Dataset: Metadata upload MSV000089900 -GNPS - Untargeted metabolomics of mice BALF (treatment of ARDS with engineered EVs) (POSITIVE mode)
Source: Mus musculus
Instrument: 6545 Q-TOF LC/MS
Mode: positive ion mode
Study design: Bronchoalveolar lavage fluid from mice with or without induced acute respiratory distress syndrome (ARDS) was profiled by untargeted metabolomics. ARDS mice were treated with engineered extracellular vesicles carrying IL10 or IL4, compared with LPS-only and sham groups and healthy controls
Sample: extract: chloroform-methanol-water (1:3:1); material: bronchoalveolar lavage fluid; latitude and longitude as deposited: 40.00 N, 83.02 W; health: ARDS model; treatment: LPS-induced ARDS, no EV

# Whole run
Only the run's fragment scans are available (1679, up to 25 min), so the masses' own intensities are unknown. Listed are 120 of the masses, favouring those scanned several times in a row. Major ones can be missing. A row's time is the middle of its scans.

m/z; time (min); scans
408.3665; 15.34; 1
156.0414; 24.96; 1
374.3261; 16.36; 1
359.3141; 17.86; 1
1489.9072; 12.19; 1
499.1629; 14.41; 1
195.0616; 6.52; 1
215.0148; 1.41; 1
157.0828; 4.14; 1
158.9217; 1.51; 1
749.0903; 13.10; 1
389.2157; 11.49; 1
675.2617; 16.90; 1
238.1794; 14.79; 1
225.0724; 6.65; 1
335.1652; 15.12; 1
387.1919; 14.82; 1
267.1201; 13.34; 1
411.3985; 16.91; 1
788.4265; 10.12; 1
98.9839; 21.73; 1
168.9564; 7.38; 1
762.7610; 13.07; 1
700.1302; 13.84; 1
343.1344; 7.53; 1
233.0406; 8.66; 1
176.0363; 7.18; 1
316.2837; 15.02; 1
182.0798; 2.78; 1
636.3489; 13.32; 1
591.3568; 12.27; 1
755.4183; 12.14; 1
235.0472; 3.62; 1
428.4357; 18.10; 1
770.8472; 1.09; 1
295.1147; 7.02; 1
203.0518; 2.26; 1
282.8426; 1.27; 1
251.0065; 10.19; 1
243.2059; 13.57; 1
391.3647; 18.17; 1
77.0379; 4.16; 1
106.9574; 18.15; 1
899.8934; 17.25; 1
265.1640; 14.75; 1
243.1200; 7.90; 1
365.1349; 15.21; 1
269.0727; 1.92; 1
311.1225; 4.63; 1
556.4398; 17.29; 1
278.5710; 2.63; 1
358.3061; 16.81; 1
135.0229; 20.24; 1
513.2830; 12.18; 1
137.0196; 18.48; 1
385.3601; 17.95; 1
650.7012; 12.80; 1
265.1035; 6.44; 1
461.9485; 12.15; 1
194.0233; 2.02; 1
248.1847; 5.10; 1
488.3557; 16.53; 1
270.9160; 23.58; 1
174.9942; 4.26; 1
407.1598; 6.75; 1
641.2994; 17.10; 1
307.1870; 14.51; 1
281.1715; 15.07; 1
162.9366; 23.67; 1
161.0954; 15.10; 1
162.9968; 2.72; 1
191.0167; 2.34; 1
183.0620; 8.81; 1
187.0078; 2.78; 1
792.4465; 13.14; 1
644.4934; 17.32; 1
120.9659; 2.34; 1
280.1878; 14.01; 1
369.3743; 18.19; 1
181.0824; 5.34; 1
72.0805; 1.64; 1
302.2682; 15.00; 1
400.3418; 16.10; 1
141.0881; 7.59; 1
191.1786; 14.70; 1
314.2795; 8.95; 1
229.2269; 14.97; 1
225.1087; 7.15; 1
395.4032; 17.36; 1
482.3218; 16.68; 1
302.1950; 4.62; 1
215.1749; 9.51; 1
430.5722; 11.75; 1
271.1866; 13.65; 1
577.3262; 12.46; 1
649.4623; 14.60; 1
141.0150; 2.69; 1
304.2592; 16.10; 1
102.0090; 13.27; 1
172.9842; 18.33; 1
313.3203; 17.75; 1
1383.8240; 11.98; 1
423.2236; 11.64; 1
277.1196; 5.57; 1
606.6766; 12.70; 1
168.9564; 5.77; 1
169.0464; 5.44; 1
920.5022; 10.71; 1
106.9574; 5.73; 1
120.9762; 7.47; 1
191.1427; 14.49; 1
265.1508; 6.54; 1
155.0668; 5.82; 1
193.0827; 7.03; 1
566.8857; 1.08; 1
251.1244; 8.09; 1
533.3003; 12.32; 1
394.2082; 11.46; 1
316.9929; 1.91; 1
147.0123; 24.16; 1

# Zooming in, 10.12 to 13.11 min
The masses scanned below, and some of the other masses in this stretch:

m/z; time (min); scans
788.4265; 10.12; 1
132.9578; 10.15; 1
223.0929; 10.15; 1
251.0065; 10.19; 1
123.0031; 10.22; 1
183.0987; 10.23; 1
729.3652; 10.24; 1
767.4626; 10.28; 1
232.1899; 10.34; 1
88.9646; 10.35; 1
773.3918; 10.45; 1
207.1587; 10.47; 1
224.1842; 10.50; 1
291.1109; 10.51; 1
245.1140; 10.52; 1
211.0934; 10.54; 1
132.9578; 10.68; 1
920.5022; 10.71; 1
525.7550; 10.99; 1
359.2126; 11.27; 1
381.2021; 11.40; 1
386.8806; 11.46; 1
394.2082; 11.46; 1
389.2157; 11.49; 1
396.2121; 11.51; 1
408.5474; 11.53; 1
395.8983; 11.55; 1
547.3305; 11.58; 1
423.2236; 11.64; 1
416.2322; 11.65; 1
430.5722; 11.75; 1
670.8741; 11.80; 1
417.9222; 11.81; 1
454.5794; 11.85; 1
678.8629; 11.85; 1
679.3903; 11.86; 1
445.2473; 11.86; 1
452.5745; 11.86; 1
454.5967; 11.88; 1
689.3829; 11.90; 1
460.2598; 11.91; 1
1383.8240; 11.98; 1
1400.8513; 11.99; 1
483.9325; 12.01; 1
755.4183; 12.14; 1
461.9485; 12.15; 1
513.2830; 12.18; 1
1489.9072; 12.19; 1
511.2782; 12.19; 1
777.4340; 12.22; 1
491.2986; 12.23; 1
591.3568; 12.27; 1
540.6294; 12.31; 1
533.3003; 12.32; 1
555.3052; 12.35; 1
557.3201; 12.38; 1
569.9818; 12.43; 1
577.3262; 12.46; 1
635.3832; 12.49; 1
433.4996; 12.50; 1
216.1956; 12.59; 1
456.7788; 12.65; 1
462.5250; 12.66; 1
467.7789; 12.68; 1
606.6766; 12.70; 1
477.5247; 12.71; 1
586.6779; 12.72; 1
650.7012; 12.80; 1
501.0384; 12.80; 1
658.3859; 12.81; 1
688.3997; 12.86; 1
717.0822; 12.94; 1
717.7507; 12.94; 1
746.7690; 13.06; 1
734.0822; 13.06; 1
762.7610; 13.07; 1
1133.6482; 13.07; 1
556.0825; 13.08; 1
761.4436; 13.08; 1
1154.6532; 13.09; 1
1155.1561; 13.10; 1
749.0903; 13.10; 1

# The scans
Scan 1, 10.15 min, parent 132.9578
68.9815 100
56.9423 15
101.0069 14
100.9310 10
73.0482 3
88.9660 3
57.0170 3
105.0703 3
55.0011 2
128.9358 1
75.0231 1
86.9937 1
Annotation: Reads as inorganic or metal-containing ion. (p = 0.80)

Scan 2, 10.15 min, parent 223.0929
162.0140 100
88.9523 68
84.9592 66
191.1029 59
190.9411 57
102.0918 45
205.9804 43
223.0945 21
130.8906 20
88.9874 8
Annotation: Tentative composition C10H16NaO4+. A better scan would help confirm this. Much of the strong signal is not assigned to this ion.

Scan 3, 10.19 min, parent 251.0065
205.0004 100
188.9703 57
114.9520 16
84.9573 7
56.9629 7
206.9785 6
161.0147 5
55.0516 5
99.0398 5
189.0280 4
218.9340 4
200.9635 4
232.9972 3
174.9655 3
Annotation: Reads as inorganic or metal-containing ion. (p = 0.80)

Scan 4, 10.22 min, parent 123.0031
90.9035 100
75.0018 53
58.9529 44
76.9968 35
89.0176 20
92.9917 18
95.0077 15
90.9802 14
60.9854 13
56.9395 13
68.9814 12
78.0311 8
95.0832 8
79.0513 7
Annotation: Reads as inorganic or metal-containing ion. A better scan would help confirm this. (p = 0.70)

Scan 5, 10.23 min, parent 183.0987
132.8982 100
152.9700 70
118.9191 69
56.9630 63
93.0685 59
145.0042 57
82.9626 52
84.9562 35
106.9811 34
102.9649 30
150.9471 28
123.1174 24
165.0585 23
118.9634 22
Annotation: Unknown.

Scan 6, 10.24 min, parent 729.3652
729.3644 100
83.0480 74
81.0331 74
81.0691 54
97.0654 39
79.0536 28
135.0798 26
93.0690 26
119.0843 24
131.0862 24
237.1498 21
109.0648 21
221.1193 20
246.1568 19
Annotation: Not annotated.

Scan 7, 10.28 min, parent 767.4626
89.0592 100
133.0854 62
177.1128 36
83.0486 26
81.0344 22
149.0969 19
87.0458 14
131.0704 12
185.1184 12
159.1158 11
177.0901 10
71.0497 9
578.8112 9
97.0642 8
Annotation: Tentative composition C34H71O18+. This ion alone may not settle the call. (p = 0.66).
Peaks:
185.1184 C10H17O3+
177.1128 C8H17O4+
177.0901 C11H13O2+
159.1158 C12H15+
149.0969 C10H13O+
133.0854 C6H13O3+
131.0704 C6H11O3+
97.0642 C6H9O+
89.0592 C4H9O2+
83.0486 C5H7O+
81.0344 C5H5O+
71.0497 C4H7O+

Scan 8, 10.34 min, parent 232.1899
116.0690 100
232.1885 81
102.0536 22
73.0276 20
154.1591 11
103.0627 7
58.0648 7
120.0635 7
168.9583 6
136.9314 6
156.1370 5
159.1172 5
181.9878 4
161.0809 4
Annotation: Likely formula C12H25NO3 ([M+H]+, ion C12H26NO3+). (p = 0.83).
Peaks:
232.1885 precursor
156.1370 C9H18NO+
154.1591 C10H20N+
120.0635 C4H10NO3+
116.0690 C5H10NO2+
102.0536 C4H8NO2+
73.0276 C3H5O2+
58.0648 C3H8N+

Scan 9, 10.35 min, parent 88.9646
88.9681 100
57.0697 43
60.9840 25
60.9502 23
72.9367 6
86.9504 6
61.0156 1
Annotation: Reads as inorganic or metal-containing ion. (p = 0.80)

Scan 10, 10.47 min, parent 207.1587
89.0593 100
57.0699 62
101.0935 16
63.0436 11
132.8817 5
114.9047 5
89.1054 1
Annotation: [M+H]+ of C10H22O4, probably Triethylene glycol monobutyl ether, CCCCOCCOCCOCCO. (p = 0.89). Class: Organooxygen compounds.
Possible structures for C10H22O4 [M+H]+ (probability):
Triethylene glycol monobutyl ether, CCCCOCCOCCOCCO 89%
not listed 11%
Peaks:
89.0593 C4H9O2+ from *CCOCCO
63.0436 C2H7O2+
57.0699 C4H9+ from *CCCC

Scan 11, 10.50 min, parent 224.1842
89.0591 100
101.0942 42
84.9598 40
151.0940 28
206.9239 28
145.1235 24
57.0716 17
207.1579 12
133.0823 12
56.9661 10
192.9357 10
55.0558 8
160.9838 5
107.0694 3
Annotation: Elutes with scan 10, and together they fit one molecule, C10H22O4, as [M+H]+ there and [M+NH4]+ here. C10H22O4, seen as [M+NH4]+; assigned to Triethylene glycol monobutyl ether, CCCCOCCOCCOCCO. (p = 0.95). Class: Organooxygen compounds.
Possible structures for C10H22O4 [M+NH4]+ (probability):
Triethylene glycol monobutyl ether, CCCCOCCOCCOCCO 95%
not listed 5%
Peaks:
207.1579 C10H23O4+
145.1235 C8H17O2+ from *CCOCCOCCCC
101.0942 C6H13O+ from *CCOCCCC
89.0591 C4H9O2+ from *CCOCCO
57.0716 C4H9+ from *CCCC
55.0558 C4H7+

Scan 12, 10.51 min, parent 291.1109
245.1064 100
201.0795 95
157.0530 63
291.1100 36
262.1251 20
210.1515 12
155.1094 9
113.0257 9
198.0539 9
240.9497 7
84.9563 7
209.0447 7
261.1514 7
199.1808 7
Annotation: Ranked ion formulas (unconfirmed): C11H20N2O5P+ 0.11; C16H16N2NaO2+ 0.10.

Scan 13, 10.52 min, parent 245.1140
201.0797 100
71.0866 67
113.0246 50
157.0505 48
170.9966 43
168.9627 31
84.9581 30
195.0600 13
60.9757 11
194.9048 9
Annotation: Appears at about the same time as scan 10, and the two masses fit one molecule, C10H22O4, as [M+H]+ there and [M+K]+ here. Without that clue: Not annotated.

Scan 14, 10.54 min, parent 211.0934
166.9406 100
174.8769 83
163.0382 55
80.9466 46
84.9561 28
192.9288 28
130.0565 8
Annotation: Ion formula C9H16NaO4+; adduct and structure open. This ion alone may not settle the call. Much of the strong signal is not assigned to this ion.

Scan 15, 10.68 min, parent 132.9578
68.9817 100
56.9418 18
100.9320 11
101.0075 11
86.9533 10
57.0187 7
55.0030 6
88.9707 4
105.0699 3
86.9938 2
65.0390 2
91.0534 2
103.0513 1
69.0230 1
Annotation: Reads as inorganic or metal-containing ion. (p = 0.80)

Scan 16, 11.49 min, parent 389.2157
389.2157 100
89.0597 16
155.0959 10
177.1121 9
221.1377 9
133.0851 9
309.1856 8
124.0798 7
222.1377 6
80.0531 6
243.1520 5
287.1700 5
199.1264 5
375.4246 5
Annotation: No annotation.

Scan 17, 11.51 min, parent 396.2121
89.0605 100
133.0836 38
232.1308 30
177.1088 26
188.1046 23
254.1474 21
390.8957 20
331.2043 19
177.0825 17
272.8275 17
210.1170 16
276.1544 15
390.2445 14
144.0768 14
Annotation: Unknown.

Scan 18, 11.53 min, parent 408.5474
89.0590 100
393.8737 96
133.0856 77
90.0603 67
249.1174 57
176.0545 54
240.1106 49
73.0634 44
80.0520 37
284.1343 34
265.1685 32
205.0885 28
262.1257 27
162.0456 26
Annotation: Unknown.

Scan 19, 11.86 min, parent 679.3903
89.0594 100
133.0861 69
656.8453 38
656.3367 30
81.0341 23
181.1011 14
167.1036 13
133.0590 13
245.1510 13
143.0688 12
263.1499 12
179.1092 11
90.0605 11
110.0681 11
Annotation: Unknown.

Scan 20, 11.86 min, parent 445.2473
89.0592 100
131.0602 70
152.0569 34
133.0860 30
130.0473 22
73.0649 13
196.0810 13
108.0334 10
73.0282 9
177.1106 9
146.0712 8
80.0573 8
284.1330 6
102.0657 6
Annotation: No annotation.

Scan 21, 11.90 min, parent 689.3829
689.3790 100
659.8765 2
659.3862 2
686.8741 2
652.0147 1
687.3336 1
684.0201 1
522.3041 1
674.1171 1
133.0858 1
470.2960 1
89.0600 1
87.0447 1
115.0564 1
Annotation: Unassigned.

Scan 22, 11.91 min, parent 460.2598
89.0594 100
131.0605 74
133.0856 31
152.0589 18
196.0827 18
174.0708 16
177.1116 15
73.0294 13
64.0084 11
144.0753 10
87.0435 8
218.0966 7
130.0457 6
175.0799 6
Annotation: Unassigned.

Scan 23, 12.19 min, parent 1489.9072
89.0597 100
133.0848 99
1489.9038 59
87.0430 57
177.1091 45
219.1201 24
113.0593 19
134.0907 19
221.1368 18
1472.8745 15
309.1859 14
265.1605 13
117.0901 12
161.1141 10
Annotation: Precursor loses NH3 to 1472.8745.

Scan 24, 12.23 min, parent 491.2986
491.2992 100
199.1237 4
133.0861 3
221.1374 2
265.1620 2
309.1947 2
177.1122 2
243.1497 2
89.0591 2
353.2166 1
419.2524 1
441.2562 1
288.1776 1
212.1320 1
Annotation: No annotation.

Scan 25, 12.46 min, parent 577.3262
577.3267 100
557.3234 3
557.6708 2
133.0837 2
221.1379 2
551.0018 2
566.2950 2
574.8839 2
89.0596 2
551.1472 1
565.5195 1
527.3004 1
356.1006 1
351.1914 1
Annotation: Unknown.

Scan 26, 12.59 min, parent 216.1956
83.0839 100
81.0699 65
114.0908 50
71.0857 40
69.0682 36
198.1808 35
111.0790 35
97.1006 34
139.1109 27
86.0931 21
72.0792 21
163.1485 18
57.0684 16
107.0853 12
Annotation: Ion formula C12H26NO2+; adduct and structure open. (p = 0.99).
Peaks:
163.1485 C12H19+
139.1109 C9H15O+
114.0908 C6H12NO+
111.0790 C7H11O+
107.0853 C8H11+
97.1006 C7H13+
83.0839 C6H11+
81.0699 C6H9+
72.0792 C4H10N+
71.0857 C5H11+
69.0682 C5H9+
57.0684 C4H9+

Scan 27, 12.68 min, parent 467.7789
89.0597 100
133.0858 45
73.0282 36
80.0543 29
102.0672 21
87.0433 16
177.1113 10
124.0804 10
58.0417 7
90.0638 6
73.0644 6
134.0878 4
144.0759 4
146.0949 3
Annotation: Not annotated.

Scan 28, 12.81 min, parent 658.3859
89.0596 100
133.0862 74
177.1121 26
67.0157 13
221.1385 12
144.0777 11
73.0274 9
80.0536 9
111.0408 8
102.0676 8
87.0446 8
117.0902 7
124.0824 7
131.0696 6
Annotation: Unassigned.

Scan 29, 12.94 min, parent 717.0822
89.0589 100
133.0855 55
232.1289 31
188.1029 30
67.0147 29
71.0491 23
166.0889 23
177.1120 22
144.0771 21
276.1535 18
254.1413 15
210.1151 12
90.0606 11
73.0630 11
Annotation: Not annotated.

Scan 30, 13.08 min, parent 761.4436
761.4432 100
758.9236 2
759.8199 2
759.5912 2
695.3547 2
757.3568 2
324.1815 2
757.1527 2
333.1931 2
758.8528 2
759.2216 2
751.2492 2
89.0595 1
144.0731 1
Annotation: No confident match or formula.

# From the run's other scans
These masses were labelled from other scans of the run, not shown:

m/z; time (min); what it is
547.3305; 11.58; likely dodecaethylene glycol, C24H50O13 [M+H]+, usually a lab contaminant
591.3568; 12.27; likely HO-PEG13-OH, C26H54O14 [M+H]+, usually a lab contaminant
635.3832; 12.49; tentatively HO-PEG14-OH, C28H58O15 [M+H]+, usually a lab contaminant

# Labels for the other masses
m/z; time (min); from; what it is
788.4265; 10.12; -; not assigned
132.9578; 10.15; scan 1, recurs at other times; probably an inorganic or metal-containing ion (perhaps background, or a peak's tail)
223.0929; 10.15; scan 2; tentatively C10H16NaO4+ (the spectrum may be mixed)
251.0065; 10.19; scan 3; probably an inorganic or metal-containing ion
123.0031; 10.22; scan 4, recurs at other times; probably an inorganic or metal-containing ion (perhaps background, or a peak's tail)
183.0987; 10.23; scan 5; not assigned
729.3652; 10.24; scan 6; not assigned
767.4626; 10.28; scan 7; tentatively C34H71O18+
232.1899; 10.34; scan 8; probably C12H25NO3 [M+H]+
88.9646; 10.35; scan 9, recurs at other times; probably an inorganic or metal-containing ion (perhaps background, or a peak's tail)
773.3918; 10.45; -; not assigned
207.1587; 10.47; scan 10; likely Triethylene glycol monobutyl ether, C10H22O4 [M+H]+, usually a lab contaminant
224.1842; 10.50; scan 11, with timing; probably [M+NH4]+ of the molecule that gives 207.1587 (likely Triethylene glycol monobutyl ether), usually a lab contaminant
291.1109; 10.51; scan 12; not assigned
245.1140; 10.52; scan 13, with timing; probably [M+K]+ of the molecule that gives 207.1587 (likely Triethylene glycol monobutyl ether), usually a lab contaminant
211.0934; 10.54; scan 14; probably C9H16NaO4+ (the spectrum may be mixed)
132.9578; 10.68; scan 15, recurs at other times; probably an inorganic or metal-containing ion (perhaps background, or a peak's tail)
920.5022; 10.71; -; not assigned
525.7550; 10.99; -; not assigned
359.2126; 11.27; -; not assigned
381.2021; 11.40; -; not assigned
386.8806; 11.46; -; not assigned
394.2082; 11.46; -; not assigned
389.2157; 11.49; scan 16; not assigned
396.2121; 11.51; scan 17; not assigned
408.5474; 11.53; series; probably an ethoxylated polymer, one of a series 44.026 Da apart in neutral mass
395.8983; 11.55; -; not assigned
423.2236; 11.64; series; probably an ethoxylated polymer, one of a series 44.026 Da apart in neutral mass
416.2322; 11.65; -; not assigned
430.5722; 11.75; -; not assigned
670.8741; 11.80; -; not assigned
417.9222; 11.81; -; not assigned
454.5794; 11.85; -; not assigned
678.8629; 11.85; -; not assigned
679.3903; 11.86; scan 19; not assigned
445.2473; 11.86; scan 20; not assigned
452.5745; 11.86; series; probably an ethoxylated polymer, one of a series 44.026 Da apart in neutral mass
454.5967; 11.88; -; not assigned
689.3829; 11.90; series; probably an ethoxylated polymer, one of a series 44.026 Da apart in neutral mass
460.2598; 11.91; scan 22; not assigned
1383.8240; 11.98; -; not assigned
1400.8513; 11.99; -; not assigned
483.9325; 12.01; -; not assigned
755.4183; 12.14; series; probably an ethoxylated polymer, one of a series 44.026 Da apart in neutral mass
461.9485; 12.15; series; probably an ethoxylated polymer, one of a series 44.026 Da apart in neutral mass
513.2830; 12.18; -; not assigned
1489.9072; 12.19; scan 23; not assigned
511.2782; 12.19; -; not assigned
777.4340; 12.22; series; probably an ethoxylated polymer, one of a series 44.026 Da apart in neutral mass
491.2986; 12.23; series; probably an ethoxylated polymer, one of a series 44.026 Da apart in neutral mass
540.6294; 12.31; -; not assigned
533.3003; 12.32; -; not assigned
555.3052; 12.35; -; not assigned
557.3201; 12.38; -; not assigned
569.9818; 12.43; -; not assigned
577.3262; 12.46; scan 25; not assigned
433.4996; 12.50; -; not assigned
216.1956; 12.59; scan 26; C12H26NO2+
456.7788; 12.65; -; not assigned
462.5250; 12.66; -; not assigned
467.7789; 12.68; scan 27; not assigned
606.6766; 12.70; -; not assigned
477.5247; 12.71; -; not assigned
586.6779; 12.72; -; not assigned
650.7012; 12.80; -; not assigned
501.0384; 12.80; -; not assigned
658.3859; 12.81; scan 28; not assigned
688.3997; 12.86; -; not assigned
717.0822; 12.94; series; probably an ethoxylated polymer, one of a series 44.026 Da apart in neutral mass
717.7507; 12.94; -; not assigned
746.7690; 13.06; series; probably an ethoxylated polymer, one of a series 44.026 Da apart in neutral mass
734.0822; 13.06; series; probably an ethoxylated polymer, one of a series 44.026 Da apart in neutral mass
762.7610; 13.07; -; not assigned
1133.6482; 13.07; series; probably an ethoxylated polymer, one of a series 44.026 Da apart in neutral mass
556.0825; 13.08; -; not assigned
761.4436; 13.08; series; probably an ethoxylated polymer, one of a series 44.026 Da apart in neutral mass
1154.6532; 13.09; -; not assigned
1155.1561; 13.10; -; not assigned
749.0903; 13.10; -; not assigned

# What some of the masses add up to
- At 10.47 min, 3 masses probably come from one molecule, likely Triethylene glycol monobutyl ether (C10H22O4), usually a lab contaminant: 207.1587 [M+H]+, 224.1842 [M+NH4]+ and 245.1140 [M+K]+.